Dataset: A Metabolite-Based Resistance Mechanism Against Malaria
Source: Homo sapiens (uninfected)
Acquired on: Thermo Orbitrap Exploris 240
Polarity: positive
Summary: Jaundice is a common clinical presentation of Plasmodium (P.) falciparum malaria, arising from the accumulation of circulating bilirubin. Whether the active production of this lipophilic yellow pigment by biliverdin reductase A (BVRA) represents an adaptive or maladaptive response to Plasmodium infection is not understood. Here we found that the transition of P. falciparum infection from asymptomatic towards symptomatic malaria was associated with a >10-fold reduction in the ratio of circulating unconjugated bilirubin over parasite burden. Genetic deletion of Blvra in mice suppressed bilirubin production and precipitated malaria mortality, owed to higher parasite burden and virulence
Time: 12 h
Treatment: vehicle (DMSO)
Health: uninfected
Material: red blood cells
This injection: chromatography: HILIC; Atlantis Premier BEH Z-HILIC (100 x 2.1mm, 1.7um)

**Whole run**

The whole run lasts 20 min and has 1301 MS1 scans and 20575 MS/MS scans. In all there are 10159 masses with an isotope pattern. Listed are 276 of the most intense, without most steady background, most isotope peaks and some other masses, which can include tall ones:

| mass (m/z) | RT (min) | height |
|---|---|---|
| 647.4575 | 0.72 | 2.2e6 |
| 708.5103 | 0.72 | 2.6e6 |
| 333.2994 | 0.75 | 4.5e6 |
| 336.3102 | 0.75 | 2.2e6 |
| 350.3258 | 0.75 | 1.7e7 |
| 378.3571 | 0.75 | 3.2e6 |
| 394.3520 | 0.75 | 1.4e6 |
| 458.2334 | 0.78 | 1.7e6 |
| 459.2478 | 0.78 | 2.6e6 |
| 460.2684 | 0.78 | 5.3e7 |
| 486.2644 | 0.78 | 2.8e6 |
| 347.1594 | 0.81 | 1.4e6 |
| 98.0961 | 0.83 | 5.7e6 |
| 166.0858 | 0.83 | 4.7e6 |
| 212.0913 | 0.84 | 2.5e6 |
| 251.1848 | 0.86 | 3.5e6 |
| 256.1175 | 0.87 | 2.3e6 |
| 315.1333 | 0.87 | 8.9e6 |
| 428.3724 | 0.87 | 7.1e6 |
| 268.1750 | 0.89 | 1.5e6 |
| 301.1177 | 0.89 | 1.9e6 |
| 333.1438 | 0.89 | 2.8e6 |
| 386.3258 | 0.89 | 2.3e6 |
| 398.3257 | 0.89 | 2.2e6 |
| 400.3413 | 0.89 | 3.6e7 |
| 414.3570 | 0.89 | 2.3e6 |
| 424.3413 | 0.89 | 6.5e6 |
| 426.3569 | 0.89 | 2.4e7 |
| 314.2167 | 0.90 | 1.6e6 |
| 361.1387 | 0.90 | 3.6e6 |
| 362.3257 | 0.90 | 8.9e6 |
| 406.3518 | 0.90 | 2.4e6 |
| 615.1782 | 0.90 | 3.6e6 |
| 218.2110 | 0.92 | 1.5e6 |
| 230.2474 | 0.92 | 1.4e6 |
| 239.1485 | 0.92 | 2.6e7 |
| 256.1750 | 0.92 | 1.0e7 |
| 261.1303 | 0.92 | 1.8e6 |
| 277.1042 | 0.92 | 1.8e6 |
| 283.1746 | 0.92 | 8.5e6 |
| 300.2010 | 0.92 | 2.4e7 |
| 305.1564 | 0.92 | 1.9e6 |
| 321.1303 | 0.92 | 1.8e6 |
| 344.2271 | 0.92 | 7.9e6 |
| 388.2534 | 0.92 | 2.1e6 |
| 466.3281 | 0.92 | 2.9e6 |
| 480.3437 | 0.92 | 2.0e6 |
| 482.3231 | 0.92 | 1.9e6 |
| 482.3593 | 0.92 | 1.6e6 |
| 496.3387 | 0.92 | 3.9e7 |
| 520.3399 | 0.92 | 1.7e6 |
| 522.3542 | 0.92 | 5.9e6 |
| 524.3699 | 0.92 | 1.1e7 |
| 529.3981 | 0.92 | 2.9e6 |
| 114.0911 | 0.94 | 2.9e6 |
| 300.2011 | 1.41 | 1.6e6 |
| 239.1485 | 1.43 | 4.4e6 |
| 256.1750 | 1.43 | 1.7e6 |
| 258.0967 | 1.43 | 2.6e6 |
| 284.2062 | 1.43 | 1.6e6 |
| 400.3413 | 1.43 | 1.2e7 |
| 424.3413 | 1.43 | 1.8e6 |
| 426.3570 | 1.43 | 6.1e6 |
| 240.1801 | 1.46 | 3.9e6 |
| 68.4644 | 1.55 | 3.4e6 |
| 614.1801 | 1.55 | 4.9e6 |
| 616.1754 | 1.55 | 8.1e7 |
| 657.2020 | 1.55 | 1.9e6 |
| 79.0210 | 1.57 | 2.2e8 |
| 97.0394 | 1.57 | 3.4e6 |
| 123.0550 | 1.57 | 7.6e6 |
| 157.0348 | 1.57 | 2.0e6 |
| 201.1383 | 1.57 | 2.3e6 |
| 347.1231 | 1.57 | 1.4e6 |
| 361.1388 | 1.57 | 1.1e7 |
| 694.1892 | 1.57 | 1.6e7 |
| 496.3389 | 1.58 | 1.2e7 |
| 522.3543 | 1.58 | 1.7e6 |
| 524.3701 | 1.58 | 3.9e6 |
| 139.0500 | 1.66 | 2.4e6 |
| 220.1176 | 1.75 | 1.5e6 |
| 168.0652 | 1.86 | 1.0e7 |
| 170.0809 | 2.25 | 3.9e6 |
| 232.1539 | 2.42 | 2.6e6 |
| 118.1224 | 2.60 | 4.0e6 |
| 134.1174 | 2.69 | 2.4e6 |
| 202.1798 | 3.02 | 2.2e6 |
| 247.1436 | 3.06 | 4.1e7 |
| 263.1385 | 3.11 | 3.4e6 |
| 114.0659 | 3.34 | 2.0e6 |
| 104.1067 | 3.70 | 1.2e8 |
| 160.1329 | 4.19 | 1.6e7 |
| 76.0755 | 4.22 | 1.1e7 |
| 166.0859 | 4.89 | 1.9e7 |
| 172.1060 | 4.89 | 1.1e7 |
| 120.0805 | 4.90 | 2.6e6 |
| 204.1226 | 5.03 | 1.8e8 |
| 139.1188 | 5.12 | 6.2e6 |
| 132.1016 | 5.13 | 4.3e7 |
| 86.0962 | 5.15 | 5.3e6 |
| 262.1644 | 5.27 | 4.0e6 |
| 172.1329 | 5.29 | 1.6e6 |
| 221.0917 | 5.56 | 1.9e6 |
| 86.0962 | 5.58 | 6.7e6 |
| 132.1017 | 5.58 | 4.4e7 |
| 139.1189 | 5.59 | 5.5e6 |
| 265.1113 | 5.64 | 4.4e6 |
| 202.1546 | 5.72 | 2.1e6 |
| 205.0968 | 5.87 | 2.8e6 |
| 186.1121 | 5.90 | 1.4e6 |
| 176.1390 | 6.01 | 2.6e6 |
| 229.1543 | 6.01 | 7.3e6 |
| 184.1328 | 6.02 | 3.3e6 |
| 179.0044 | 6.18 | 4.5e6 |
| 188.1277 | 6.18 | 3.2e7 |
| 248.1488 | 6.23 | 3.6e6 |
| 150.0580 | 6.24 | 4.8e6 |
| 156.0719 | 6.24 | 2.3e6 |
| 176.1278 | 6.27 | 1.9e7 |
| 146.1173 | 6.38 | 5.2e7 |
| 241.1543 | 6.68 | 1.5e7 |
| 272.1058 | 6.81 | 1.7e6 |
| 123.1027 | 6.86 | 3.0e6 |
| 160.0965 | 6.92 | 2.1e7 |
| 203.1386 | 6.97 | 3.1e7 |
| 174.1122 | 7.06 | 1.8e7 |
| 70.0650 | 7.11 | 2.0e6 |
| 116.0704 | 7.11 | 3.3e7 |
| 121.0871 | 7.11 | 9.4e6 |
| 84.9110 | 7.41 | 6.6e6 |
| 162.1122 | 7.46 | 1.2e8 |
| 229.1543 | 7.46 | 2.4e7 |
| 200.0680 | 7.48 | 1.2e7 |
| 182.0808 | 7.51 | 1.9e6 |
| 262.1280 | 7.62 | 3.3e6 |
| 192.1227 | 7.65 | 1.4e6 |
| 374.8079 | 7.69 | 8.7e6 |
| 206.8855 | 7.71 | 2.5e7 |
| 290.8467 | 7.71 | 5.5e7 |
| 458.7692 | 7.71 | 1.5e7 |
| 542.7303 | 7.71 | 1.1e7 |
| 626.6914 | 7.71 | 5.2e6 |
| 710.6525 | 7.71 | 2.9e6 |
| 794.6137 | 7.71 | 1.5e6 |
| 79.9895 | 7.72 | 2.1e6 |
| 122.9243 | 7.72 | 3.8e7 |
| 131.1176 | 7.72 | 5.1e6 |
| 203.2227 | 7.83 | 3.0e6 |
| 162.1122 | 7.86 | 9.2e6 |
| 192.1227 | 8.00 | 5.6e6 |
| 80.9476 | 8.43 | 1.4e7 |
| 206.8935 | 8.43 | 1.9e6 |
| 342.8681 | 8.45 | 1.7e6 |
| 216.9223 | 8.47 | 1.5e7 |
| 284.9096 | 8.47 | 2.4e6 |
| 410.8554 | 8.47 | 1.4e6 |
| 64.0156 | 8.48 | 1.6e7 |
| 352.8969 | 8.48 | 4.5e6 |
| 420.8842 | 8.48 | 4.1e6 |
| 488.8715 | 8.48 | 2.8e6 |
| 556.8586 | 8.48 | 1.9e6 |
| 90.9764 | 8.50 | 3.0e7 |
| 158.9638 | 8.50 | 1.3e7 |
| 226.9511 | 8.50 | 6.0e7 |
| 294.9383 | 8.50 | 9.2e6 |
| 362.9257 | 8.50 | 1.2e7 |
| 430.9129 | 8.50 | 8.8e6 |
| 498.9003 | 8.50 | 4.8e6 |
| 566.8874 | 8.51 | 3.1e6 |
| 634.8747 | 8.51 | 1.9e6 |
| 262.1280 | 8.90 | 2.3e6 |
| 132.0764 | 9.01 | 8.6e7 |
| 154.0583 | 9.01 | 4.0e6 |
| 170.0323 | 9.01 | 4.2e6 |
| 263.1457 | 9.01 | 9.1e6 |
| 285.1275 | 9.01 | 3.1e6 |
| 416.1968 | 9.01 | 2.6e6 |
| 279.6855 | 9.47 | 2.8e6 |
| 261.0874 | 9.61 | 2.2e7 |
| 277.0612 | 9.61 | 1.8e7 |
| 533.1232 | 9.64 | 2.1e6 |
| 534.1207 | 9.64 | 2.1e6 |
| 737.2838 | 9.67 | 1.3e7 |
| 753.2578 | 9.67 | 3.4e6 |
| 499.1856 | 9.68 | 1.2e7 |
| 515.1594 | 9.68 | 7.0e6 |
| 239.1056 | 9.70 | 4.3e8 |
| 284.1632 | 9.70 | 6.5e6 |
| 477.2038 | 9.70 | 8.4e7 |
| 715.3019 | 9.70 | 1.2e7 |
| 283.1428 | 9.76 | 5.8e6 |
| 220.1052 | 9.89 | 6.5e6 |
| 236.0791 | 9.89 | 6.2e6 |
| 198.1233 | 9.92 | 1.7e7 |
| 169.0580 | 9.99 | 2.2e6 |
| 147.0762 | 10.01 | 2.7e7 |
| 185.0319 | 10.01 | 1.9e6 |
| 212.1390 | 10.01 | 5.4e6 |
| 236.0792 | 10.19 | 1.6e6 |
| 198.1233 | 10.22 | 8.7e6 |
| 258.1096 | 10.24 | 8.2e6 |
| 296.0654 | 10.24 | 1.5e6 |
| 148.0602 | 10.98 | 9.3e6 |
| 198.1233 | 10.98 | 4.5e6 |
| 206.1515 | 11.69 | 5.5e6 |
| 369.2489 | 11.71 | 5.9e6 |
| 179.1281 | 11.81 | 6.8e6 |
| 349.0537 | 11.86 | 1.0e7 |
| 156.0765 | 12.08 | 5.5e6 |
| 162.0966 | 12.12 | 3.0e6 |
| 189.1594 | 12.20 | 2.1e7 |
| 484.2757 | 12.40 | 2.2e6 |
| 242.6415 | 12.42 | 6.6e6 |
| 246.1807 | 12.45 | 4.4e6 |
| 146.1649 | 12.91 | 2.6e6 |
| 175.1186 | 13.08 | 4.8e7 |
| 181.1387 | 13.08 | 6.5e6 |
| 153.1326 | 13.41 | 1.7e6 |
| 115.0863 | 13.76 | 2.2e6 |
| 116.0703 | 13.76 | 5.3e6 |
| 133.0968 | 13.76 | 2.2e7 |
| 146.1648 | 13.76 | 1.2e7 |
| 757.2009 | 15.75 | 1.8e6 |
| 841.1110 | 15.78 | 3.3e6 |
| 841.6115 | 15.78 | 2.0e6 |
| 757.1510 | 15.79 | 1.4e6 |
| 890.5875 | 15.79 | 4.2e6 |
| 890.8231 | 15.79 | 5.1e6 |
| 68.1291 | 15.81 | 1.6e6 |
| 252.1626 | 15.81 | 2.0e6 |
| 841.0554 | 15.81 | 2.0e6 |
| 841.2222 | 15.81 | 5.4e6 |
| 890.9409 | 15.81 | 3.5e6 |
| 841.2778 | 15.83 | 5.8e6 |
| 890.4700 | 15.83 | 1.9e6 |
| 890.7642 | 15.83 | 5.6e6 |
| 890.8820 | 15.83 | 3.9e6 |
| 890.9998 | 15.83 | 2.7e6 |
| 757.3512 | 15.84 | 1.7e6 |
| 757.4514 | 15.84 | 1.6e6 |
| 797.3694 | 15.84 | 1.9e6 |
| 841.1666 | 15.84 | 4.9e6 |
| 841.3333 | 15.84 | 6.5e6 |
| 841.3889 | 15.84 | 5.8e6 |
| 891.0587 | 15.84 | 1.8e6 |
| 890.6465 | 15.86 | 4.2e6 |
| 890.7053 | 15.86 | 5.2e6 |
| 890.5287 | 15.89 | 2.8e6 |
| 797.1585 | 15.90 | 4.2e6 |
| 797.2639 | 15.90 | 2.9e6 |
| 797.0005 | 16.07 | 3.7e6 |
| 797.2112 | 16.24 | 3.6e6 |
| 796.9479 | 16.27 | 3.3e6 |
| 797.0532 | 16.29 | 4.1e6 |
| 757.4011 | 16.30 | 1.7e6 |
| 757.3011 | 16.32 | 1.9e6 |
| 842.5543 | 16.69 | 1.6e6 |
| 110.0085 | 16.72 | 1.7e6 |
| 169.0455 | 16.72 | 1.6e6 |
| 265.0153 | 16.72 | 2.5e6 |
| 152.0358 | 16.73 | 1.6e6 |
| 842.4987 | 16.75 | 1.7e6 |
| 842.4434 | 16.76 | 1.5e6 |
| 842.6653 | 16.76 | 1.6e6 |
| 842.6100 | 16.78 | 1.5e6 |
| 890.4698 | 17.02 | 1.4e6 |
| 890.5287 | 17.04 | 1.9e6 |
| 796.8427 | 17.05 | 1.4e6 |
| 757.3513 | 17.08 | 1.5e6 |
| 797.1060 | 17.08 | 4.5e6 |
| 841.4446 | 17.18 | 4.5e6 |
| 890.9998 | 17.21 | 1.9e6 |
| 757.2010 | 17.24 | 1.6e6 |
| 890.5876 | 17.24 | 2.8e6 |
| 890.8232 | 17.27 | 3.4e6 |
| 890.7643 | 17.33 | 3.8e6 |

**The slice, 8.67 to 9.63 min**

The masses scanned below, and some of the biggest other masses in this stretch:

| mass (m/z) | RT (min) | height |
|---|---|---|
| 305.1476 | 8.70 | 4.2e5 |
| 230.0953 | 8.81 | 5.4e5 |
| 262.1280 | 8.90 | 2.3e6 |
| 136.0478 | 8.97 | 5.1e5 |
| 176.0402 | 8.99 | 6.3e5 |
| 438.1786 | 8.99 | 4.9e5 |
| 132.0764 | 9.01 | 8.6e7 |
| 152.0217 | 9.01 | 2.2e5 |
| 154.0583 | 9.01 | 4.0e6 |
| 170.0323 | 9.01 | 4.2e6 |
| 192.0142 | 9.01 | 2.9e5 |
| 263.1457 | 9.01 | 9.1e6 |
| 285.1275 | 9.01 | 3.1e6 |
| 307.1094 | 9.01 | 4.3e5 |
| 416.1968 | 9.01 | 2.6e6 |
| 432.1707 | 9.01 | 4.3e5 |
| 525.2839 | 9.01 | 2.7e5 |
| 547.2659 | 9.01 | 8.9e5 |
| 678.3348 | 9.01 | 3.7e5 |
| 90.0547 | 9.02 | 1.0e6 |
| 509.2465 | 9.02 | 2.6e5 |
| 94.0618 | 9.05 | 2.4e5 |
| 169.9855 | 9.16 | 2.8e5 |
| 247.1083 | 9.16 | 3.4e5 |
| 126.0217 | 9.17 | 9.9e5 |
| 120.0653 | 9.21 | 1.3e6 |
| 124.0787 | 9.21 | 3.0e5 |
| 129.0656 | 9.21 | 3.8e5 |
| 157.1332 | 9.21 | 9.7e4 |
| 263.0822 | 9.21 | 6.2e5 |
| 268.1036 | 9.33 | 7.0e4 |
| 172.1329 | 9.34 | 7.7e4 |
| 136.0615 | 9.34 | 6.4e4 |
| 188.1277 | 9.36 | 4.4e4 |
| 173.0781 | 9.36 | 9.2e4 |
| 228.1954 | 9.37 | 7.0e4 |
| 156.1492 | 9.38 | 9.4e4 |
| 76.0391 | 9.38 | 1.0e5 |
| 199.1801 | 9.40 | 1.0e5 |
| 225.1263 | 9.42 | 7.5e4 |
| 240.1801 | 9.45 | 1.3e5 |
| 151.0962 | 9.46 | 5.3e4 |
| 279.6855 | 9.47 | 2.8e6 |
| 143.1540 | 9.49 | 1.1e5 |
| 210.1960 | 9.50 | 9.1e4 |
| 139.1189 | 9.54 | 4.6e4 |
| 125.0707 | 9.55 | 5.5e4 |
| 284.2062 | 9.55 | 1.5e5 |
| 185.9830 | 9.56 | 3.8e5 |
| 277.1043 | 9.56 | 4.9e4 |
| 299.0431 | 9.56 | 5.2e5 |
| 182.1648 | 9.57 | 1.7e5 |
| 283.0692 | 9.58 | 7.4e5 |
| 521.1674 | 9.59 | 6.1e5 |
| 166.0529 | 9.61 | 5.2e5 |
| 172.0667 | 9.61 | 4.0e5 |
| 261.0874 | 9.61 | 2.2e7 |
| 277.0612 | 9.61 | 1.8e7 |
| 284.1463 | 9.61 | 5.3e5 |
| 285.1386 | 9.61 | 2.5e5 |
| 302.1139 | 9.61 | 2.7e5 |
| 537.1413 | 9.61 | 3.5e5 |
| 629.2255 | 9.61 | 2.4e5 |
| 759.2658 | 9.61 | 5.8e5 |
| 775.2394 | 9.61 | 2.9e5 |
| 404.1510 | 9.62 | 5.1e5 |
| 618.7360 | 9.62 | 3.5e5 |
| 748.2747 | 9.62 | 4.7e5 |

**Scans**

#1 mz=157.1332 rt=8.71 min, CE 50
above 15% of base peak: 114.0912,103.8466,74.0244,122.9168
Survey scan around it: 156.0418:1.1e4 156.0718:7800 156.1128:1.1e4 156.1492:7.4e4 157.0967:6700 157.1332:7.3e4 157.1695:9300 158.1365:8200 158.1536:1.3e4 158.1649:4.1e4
Tentative composition C8H17N2O+. Some main peaks are unassigned, so the spectrum may be mixed.

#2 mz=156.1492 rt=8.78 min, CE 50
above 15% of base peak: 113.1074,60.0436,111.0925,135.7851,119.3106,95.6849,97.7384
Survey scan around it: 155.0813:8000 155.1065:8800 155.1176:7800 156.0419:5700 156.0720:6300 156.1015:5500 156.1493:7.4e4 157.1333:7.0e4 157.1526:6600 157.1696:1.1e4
C8H18N3+; most likely C8H17N3 as [M+H]+. No structure assigned. Some main peaks are unassigned, so the spectrum may be mixed.

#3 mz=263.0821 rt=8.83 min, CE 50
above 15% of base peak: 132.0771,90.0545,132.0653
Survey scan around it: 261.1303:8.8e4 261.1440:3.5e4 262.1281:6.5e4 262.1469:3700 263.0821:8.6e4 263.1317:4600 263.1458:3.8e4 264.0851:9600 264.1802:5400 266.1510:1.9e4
C8H20KN2O3S+; most likely C8H20N2O3S as [M+K]+. No structure assigned. Another ion of the same compound would help confirm this. Estimated probability 0.72.
Peaks: 132.0653: C5H10NO3+ | 90.0545: C3H8NO2+

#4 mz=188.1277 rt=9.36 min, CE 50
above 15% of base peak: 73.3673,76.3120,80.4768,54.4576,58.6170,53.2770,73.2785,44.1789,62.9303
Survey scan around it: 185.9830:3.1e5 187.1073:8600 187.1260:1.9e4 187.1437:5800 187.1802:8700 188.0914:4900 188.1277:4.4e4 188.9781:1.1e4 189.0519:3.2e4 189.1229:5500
Tentative composition C9H18NO3+. Another ion of the same compound would help confirm this. Some main peaks are unassigned, so the spectrum may be mixed.

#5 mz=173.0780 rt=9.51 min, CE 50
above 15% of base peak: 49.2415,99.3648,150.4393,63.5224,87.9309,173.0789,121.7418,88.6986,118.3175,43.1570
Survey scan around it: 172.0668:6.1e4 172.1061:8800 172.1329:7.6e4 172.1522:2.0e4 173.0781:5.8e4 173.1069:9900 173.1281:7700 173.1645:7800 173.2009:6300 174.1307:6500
Tentative composition C6H14NaO4+. Another ion of the same compound would help confirm this. Some main peaks are unassigned, so the spectrum may be mixed.

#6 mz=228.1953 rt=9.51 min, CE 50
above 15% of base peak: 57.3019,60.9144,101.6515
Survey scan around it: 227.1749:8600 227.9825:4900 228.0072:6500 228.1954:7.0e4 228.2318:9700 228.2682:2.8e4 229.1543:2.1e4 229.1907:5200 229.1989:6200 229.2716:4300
Composition C13H26NO2+; not identified further. A better scan would help confirm this. Some main peaks are unassigned, so the spectrum may be mixed.

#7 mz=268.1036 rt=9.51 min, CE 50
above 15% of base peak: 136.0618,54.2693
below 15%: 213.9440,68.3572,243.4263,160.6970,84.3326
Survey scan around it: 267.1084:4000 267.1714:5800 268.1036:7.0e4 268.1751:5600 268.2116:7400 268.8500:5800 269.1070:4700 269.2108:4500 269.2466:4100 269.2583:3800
Composition C10H14N5O4+; not identified further. Estimated probability 0.99.
Peaks: 136.0618: C5H6N5+

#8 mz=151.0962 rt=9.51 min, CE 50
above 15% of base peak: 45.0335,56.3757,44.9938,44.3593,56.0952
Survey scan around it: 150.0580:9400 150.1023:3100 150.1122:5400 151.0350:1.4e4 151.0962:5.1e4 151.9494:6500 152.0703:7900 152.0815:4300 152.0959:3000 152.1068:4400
Composition C6H15O4+; not identified further. A better scan would help confirm this. Some main peaks are unassigned, so the spectrum may be mixed.

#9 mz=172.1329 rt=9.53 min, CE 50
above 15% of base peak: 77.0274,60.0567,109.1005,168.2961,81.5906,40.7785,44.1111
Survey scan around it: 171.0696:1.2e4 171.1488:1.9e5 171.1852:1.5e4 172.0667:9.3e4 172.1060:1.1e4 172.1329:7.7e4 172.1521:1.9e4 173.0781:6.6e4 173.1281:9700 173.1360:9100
Composition C9H18NO2+; not identified further. The spectrum may be mixed.

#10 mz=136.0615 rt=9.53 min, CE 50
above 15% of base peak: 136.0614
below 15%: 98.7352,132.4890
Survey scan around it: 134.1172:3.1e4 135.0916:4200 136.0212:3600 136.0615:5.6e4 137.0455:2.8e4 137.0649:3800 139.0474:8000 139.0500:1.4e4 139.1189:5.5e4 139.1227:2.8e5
Composition C5H6N5+; not identified further. A better scan would help confirm this.

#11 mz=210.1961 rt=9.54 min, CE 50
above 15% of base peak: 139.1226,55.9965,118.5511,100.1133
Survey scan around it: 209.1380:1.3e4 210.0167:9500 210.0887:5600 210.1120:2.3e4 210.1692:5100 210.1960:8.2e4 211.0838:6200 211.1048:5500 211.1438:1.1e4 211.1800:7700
Tentative composition C12H24N3+.

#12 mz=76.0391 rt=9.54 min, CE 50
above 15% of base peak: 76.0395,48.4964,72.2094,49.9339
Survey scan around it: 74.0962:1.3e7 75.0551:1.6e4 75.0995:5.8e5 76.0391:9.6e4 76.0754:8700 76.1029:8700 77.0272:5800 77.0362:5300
Tentative composition C2H6NO2+. A better scan would help confirm this. Some main peaks are unassigned, so the spectrum may be mixed.

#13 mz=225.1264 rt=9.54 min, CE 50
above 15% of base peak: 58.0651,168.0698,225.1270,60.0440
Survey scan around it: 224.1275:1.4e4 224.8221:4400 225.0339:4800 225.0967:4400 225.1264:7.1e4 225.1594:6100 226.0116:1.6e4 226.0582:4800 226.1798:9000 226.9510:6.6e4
Tentative composition C8H21N2O3S+. Estimated probability 0.56.
Peaks: 225.1270: C8H21N2O3S+ precursor | 60.0440: C2H6NO+ | 58.0651: C3H8N+

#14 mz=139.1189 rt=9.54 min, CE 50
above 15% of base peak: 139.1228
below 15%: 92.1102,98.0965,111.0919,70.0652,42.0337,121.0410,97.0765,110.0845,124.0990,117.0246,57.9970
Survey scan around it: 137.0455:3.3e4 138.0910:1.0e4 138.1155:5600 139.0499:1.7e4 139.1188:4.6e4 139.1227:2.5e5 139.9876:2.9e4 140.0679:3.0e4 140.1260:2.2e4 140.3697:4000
The ion at 70.0652 would be the monomer if this is a proton-bound dimer. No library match. No formula scored well. The spectrum may be mixed.

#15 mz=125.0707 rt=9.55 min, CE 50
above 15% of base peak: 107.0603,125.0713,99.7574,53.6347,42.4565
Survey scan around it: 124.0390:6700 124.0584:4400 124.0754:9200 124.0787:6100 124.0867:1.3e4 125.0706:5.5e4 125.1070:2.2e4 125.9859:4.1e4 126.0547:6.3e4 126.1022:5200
Composition C6H9N2O+; not identified further. A better scan would help confirm this.

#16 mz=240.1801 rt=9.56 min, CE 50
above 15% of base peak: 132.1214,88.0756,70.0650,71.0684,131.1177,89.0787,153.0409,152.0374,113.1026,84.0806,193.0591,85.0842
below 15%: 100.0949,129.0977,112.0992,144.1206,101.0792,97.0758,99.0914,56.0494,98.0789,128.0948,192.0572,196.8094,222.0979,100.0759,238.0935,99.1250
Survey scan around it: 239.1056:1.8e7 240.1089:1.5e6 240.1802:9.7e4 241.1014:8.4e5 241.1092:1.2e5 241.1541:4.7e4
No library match. No formula scored well. By mass alone: 131.1177 C6H15N2O+, 99.0914 C5H11N2+, 97.0758 C5H9N2+. The spectrum may be mixed.

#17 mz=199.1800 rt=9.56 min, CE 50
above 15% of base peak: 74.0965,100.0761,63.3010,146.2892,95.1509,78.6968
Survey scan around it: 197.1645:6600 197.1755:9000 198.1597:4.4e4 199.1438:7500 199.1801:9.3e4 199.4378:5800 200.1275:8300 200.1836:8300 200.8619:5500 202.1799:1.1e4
C11H23N2O+; most likely C11H22N2O as [M+H]+. No structure assigned. Estimated probability 0.89. Class: Organic carbonic acids and derivatives.
Peaks: 100.0761: C5H10NO+ (C6H13N lost) | 74.0965: C4H12N+
Ranked candidates for C11H22N2O [M+H]+: 0.22 3-cyclohexyl-1,1-diethylurea, CCN(CC)C(=O)NC1CCCCC1 | 0.78 other

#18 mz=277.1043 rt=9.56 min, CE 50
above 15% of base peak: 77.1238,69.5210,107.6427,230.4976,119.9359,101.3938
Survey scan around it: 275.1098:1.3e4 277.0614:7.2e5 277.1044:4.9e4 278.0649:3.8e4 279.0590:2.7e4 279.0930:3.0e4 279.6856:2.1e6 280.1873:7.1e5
Tentative composition C10H22KO6+. Another ion of the same compound would help confirm this. The spectrum may be mixed.

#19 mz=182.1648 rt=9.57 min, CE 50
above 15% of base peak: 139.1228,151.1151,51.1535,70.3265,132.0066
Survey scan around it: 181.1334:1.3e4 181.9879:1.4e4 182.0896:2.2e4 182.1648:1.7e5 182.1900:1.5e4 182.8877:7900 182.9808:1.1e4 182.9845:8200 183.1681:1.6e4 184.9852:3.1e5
C10H20N3+; most likely C10H19N3 as [M+H]+. No structure assigned. Some main peaks are unassigned, so the spectrum may be mixed.

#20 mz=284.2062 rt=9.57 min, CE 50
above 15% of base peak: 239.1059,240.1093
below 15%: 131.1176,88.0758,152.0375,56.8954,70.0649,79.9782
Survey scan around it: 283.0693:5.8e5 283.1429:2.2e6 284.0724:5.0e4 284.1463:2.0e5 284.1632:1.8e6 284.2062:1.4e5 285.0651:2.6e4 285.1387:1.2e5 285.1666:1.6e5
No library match. No formula scored well. By mass alone: 131.1176 C6H15N2O+, 88.0758 C4H10NO+. The spectrum may be mixed.

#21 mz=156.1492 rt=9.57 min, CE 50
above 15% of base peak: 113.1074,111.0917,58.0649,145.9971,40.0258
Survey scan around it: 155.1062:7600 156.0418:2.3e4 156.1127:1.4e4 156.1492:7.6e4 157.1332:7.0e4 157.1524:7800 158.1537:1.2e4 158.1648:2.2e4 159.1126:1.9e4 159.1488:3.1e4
C8H18N3+; most likely C8H17N3 as [M+H]+. No structure assigned. Estimated probability 0.82.
Peaks: 113.1074: C6H13N2+ (C2H5N lost) | 111.0917: C6H11N2+ (C2H7N lost) | 58.0649: C3H8N+ (C5H10N2 lost)
Ranked candidates for C8H17N3 [M+H]+: 0.47 1-Ethyl-3-(3-dimethylaminopropyl)carbodiimide, CCN=C=NCCCN(C)C | 0.04 2-(1,4-diazabicyclo[2.2.2]octan-2-yl)ethanamine, NCCC1CN2CCN1CC2 | 0.04 1,4-dimethyl-3-propyl-5,6-dihydro-1,2,4-triazine, CCCC1=NN(C)CCN1C | 0.45 other

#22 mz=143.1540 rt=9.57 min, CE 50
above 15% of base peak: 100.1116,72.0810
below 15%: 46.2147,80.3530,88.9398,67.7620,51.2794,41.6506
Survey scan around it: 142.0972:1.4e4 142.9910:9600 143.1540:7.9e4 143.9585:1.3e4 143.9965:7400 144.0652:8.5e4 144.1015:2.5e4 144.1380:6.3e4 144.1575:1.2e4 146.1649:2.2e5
C8H19N2+; most likely C8H18N2 as [M+H]+. No structure assigned. Estimated probability 0.83.
Peaks: 100.1116: C6H14N+ (C2H5N lost) | 72.0810: C4H10N+ (C4H9N lost)

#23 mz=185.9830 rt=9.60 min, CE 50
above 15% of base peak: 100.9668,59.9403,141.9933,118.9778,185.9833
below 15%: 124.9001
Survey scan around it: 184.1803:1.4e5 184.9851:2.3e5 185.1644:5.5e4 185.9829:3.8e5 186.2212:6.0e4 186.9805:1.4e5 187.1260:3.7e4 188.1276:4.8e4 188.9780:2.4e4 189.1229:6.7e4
Likely inorganic or metal-containing ion. Estimated probability 0.80.

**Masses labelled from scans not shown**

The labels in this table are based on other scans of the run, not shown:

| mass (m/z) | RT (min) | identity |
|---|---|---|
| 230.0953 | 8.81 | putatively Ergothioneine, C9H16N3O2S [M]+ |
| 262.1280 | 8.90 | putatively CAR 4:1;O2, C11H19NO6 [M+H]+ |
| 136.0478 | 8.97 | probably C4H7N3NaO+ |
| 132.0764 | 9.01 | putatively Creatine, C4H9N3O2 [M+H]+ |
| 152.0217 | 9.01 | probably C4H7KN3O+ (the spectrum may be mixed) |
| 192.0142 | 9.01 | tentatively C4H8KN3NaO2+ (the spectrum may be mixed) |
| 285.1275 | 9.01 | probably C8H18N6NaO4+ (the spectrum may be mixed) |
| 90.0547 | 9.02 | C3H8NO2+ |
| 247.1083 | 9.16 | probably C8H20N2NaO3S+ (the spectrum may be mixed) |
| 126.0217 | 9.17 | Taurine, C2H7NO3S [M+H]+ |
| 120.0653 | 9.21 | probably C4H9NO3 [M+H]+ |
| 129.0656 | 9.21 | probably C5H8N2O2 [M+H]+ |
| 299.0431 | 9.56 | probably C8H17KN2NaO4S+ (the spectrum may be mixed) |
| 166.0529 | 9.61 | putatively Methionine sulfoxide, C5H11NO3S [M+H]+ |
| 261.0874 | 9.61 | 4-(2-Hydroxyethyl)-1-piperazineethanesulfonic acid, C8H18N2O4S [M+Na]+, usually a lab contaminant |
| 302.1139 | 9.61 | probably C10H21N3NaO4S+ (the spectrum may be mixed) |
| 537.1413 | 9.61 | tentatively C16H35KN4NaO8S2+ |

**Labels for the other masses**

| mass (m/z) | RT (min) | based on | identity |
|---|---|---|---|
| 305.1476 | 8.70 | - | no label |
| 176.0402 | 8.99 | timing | probably [M+2Na-H]+ of the molecule that gives 132.0764 (putatively Creatine) |
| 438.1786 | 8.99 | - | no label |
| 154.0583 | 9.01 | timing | probably [M+Na]+ of the molecule that gives 132.0764 (putatively Creatine) |
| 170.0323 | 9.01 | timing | probably [M+K]+ of the molecule that gives 132.0764 (putatively Creatine) |
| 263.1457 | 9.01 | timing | probably [2M+H]+ of the molecule that gives 132.0764 (putatively Creatine) |
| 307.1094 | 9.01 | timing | probably [M+2Na-H]+ of the molecule that gives 285.1275 (C8H18N6O4) |
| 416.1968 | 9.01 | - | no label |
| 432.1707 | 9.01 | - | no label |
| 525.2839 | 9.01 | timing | probably [2M+H]+ of the molecule that gives 285.1275 (C8H18N6O4) |
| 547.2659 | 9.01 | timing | probably [2M+Na]+ of the molecule that gives 285.1275 (C8H18N6O4) |
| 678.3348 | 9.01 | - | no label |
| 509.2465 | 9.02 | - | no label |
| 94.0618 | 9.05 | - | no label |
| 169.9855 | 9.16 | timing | probably [M+2Na-H]+ of the molecule that gives 126.0217 (Taurine) |
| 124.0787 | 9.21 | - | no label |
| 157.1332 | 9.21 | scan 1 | tentatively C8H17N2O+ (the spectrum may be mixed) |
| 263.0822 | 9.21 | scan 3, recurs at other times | probably C8H20N2O3S [M+K]+ (perhaps background, or a peak's tail) |
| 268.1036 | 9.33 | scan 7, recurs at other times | C10H14N5O4+ (perhaps background, or a peak's tail) |
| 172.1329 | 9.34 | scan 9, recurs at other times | probably C9H18NO2+ (the spectrum may be mixed) (perhaps background, or a peak's tail) |
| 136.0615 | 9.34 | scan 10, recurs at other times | probably C5H6N5+ (perhaps background, or a peak's tail) |
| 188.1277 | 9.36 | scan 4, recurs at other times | tentatively C9H18NO3+ (the spectrum may be mixed) (perhaps background, or a peak's tail) |
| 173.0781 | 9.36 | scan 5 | tentatively C6H14NaO4+ (the spectrum may be mixed) |
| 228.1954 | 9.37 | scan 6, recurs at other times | probably C13H26NO2+ (the spectrum may be mixed) (perhaps background, or a peak's tail) |
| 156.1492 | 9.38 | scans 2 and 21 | probably C8H17N3 [M+H]+ (the spectrum may be mixed) |
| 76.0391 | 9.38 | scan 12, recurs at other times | tentatively C2H6NO2+ (the spectrum may be mixed) (perhaps background, or a peak's tail) |
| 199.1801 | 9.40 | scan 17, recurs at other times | probably C11H22N2O [M+H]+ (perhaps background, or a peak's tail) |
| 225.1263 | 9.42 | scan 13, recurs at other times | tentatively C8H21N2O3S+ (perhaps background, or a peak's tail) |
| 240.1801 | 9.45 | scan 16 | no label |
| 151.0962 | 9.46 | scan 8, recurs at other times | probably C6H15O4+ (the spectrum may be mixed) (perhaps background, or a peak's tail) |
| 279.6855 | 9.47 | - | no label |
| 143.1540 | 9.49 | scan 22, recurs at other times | probably C8H18N2 [M+H]+ (perhaps background, or a peak's tail) |
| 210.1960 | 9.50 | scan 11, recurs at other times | tentatively C12H24N3+ (perhaps background, or a peak's tail) |
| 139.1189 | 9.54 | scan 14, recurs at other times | no label (perhaps background, or a peak's tail) |
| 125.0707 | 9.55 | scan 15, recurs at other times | probably C6H9N2O+ (perhaps background, or a peak's tail) |
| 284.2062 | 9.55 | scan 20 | no label |
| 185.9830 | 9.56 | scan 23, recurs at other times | probably an inorganic or metal-containing ion (perhaps background, or a peak's tail) |
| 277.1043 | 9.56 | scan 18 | tentatively C10H22KO6+ (the spectrum may be mixed) |
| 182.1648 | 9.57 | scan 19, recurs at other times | probably C10H19N3 [M+H]+ (the spectrum may be mixed) (perhaps background, or a peak's tail) |
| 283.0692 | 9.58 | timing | probably [M+2Na-H]+ of the molecule that gives 261.0874 (C8H18N2O4S), usually a lab contaminant |
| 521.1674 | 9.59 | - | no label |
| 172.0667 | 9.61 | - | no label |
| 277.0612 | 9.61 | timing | probably [M+K]+ of the molecule that gives 261.0874 (C8H18N2O4S), usually a lab contaminant |
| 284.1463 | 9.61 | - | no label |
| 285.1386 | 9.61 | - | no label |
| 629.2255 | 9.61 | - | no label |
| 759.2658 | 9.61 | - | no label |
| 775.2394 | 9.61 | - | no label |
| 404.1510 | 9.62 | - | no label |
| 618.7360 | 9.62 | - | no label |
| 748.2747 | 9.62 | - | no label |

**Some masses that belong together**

- At 9.01 min, 5 masses probably come from one molecule, putatively Creatine (C4H9N3O2): 132.0764 [M+H]+, 154.0583 [M+Na]+, 170.0323 [M+K]+, 176.0402 [M+2Na-H]+ and 263.1457 [2M+H]+.
- At 9.01 min, 4 masses probably come from one molecule, C8H18N6O4: 285.1275 [M+Na]+, 307.1094 [M+2Na-H]+, 525.2839 [2M+H]+ and 547.2659 [2M+Na]+.
- At 9.17 min, 2 masses probably come from one molecule, Taurine (C2H7NO3S): 126.0217 [M+H]+ and 169.9855 [M+2Na-H]+.
- At 9.61 min, 3 masses probably come from one molecule, 4-(2-Hydroxyethyl)-1-piperazineethanesulfonic acid (C8H18N2O4S), usually a lab contaminant: 261.0874 [M+Na]+, 277.0612 [M+K]+ and 283.0692 [M+2Na-H]+.